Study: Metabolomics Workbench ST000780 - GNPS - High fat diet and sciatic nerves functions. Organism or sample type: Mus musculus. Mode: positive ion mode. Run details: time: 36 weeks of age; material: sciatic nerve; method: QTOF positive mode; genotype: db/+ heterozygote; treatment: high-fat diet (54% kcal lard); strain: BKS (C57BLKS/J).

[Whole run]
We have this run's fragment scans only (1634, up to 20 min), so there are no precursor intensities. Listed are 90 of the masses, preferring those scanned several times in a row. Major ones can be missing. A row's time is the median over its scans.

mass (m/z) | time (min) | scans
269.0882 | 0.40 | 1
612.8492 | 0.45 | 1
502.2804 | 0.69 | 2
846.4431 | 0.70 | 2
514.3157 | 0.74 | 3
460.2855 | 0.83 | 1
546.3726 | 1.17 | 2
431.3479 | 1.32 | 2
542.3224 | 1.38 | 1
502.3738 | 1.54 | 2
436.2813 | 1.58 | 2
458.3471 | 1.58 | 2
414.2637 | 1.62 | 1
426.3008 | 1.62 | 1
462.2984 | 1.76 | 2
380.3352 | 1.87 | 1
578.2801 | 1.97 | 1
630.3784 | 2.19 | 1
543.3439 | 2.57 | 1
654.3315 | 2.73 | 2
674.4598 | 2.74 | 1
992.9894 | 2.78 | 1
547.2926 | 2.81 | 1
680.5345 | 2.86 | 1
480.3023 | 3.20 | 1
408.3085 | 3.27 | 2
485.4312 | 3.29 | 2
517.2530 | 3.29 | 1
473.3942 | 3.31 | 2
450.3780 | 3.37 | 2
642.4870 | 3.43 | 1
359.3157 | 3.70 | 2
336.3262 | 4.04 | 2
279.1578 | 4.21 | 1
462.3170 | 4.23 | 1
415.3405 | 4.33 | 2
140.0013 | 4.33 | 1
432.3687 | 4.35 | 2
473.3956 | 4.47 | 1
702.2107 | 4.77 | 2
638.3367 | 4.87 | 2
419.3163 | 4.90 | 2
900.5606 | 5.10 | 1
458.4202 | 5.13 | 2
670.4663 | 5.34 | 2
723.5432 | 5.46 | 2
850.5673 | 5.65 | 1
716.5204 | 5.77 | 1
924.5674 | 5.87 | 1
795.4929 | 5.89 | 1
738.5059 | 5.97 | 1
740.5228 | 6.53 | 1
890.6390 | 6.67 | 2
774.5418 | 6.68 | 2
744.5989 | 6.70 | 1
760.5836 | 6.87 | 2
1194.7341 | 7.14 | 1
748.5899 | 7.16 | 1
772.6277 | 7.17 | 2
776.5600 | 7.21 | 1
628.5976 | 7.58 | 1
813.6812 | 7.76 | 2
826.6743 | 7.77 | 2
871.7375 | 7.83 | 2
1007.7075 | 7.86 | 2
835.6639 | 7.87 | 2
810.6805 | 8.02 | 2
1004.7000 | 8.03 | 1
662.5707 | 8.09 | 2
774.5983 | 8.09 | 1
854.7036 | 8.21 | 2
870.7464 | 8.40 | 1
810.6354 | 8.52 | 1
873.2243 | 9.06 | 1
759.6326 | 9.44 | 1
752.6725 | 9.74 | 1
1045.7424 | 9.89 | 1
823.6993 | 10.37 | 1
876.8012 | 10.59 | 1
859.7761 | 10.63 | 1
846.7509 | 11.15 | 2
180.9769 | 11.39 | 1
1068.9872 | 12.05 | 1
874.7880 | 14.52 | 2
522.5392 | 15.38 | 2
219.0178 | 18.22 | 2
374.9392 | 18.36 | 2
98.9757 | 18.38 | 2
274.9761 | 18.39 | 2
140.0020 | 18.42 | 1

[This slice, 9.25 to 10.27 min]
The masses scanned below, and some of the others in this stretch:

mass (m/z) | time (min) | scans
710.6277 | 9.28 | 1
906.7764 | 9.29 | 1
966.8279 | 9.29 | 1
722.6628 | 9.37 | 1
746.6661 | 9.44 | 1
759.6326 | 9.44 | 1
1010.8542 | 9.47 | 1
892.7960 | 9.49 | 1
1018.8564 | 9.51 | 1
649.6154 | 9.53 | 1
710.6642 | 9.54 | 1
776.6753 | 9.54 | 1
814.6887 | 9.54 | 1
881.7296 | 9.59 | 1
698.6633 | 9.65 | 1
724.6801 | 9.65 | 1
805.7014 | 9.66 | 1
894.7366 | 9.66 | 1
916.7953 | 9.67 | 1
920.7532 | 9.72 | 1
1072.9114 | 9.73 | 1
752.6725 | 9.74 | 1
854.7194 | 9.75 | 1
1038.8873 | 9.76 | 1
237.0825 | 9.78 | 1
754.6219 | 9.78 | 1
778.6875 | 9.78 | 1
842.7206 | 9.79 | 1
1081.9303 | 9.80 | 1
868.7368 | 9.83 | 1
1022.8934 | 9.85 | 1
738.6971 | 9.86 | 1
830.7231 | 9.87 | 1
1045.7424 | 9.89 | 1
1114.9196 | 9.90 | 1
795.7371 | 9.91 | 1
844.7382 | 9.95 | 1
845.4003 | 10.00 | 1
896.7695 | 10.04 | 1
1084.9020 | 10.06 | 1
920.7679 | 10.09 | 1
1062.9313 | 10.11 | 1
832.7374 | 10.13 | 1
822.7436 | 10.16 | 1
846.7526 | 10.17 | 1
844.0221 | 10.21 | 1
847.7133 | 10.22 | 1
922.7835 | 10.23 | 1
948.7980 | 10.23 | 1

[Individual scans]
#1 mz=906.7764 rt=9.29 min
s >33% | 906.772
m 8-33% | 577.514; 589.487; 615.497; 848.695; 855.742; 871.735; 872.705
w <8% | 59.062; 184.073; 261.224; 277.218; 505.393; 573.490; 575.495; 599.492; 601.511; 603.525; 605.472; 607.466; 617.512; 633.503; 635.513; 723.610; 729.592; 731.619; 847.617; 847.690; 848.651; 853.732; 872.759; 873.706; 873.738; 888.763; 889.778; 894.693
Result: Ion formula C55H104NO8+; adduct and structure open. Likely class: Glycerolipids. This scan alone may not settle the call.

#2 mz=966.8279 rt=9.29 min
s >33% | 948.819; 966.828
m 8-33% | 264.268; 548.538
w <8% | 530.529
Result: Likely formula C58H111NO9 ([M+H]+, ion C58H112NO9+).
Chance of each structure for C58H111NO9 [M+H]+:
CCCCCCCCCCCCCC=CC(O)C(COC1OC(CO)C(O)C(O)C1OC(=O)CCCCCCCCCCCCCCC)NC(=O)CCCCCCCCCCCCCCCCC (in silico), p=17%
CCCCCCCCCCCCCC=CC(O)C(COC1OC(COC(=O)CCCCCCCCCCCCCCC)C(O)C(O)C1O)NC(=O)CCCCCCCCCCCCCCCCC (in silico), p=3%
something else, p=80%

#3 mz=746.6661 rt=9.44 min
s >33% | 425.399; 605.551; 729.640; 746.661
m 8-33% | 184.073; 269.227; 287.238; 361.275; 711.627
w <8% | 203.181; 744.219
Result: diacylglycerol; DG 20:4_24:0; C47H84O5; [M+NH4]+.

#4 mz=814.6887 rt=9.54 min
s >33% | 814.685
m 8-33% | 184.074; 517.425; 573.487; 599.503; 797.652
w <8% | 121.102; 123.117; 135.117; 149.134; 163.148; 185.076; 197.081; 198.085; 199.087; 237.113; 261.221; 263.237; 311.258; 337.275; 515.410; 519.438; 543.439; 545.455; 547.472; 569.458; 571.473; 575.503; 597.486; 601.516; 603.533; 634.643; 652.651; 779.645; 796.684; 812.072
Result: Level 4: C51H92NO6+.

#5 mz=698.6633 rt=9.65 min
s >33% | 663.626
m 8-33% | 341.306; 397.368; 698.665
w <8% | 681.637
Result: Best ion formula, uncertain: C43H88NO5+.

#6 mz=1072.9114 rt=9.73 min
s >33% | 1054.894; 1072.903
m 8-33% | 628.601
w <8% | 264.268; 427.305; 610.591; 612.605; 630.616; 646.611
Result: Ion formula C66H122NO9+; adduct and structure open.

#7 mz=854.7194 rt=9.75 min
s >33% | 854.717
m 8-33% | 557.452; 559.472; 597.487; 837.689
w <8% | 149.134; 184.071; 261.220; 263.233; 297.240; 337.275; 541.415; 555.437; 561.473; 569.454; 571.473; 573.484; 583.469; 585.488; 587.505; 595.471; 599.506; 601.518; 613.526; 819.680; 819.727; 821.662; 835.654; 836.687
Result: Precursor ion composition C54H96NO6+; no structure assigned.

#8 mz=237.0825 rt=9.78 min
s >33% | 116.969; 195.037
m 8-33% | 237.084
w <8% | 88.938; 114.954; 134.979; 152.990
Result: Likely inorganic or metal-containing ion.

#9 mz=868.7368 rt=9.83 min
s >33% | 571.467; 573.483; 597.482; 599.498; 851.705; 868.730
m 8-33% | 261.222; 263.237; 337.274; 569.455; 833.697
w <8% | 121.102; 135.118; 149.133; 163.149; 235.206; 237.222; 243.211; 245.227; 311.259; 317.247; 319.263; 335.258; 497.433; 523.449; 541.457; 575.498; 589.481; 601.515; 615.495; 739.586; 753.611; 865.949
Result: Level 4: C55H98NO6+.

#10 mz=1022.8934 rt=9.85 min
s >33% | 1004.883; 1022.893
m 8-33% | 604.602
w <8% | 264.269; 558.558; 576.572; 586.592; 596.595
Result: Likely formula C62H119NO9 ([M+H]+, ion C62H120NO9+). Likely class: Sphingolipids.
Chance of each structure for C62H119NO9 [M+H]+:
CCCCCCCCCCCCCC=CC(O)C(COC1OC(CO)C(O)C(O)C1OC(=O)CCCCCCCCCCCCCCC)NC(=O)CCCCCCCCCCCCCCCCCCCCC (in silico), p=20%
CCCCCCCCCCCCCC=CC(O)C(COC1OC(COC(=O)CCCCCCCCCCCCCCC)C(O)C(O)C1O)NC(=O)CCCCCCCCCCCCCCCCCCCCC (in silico), p=4%
something else, p=76%

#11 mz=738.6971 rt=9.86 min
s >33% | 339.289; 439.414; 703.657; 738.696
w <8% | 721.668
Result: Level 3: DG 18:1_25:0 | C46H88O5 | [M+NH4]+.

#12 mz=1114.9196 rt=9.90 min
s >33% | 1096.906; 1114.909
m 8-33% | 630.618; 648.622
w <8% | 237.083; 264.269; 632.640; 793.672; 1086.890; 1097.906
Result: Best ion formula, uncertain: C66H125NNaO10+. Another ion of the same compound would help confirm this.

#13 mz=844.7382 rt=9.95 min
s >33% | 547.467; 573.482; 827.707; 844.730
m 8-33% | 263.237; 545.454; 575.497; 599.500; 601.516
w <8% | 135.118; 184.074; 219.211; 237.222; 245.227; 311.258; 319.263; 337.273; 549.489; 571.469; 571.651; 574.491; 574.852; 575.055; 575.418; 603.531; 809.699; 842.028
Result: Level 3: TG 50:4 | C53H94O6 | [M+NH4]+.

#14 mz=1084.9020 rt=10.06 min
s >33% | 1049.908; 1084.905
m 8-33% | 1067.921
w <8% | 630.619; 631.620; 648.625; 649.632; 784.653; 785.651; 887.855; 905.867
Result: Best ion formula, uncertain: C65H123NNaO9+. Another ion of the same compound would help confirm this.

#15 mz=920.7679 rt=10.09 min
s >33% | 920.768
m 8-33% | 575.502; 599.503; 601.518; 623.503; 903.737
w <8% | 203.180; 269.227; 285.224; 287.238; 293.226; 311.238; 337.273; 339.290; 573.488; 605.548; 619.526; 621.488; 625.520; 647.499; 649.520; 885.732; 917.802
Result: Ion formula C59H102NO6+; adduct and structure open. Likely class: Glycerolipids.

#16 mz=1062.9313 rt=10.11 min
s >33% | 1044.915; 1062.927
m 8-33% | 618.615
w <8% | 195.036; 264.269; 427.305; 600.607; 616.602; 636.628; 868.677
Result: Likely formula C65H123NO9 ([M+H]+, ion C65H124NO9+). Likely class: Sphingolipids.
Chance of each structure for C65H123NO9 [M+H]+:
CCCCCCC=CCCCCCCCCCC(=O)OC1C(OCC(NC(=O)CCCCCCCCCCCCCCCCCCCCCC)C(O)C=CCCCCCCCCCCCCC)OC(CO)C(O)C1O (in silico), p=9%
CCCCCCCCC=CCCCCCCCC(=O)OCC1OC(OCC(NC(=O)CCCCCCCCCCCCCCCCCCCCCC)C(O)C=CCCCCCCCCCCCCC)C(O)C(O)C1O (in silico), p=4%
something else, p=87%

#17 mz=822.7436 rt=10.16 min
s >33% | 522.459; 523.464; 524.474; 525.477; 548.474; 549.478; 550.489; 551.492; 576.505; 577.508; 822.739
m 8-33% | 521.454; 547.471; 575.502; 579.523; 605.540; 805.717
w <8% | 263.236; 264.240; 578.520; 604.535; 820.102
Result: Best ion formula, uncertain: C51H98NO6+. What was isolated is the M+2 isotope of that ion.

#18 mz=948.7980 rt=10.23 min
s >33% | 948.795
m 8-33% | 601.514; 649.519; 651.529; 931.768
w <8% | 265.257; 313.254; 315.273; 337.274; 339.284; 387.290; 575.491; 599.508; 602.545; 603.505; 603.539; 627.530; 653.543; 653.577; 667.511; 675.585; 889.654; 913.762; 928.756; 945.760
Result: Level 4: C61H106NO6+.

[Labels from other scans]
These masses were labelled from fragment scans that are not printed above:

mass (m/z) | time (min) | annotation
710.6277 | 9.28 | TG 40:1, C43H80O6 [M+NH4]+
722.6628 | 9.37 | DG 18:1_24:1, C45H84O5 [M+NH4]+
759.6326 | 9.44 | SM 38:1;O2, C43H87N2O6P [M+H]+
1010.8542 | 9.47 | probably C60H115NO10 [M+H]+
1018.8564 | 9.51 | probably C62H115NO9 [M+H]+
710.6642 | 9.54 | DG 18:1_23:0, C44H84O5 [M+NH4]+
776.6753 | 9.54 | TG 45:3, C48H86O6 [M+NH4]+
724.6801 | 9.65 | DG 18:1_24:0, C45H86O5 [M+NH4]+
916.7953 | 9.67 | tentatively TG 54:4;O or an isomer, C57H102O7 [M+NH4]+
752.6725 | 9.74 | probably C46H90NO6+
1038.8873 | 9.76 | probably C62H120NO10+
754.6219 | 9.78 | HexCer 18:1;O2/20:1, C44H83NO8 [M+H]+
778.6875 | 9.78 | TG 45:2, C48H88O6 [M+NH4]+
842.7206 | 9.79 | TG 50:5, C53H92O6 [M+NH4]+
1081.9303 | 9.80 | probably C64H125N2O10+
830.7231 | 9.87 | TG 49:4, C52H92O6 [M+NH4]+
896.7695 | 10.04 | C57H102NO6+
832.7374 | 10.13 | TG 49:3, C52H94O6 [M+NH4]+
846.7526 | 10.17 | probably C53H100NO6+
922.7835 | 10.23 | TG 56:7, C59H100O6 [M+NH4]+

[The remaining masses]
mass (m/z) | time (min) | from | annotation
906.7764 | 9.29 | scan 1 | probably C55H104NO8+
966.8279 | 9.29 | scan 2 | probably C58H111NO9 [M+H]+
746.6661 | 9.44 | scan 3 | DG 20:4_24:0, C47H84O5 [M+NH4]+
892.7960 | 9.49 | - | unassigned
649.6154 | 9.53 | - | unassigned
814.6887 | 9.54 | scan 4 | C51H92NO6+
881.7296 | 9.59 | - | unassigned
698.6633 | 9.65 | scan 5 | tentatively C43H88NO5+
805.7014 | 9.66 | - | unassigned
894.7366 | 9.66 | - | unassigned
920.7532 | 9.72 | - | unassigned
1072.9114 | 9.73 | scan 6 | probably C66H122NO9+
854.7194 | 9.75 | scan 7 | C54H96NO6+
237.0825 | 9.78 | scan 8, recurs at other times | probably an inorganic or metal-containing ion (perhaps background, or a peak's tail)
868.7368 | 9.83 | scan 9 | C55H98NO6+
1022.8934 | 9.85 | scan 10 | probably C62H119NO9 [M+H]+
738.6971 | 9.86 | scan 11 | DG 18:1_25:0, C46H88O5 [M+NH4]+
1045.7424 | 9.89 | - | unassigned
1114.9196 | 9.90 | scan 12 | tentatively C66H125NNaO10+
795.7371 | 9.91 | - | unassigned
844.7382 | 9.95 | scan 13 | TG 50:4, C53H94O6 [M+NH4]+
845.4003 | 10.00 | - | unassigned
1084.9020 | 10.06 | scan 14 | tentatively C65H123NNaO9+
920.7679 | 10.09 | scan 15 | C59H102NO6+
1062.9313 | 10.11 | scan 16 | probably C65H123NO9 [M+H]+
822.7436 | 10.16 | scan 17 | perhaps an isotope peak of C51H98NO6+
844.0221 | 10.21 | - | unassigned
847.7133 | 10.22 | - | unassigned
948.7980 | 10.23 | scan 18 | C61H106NO6+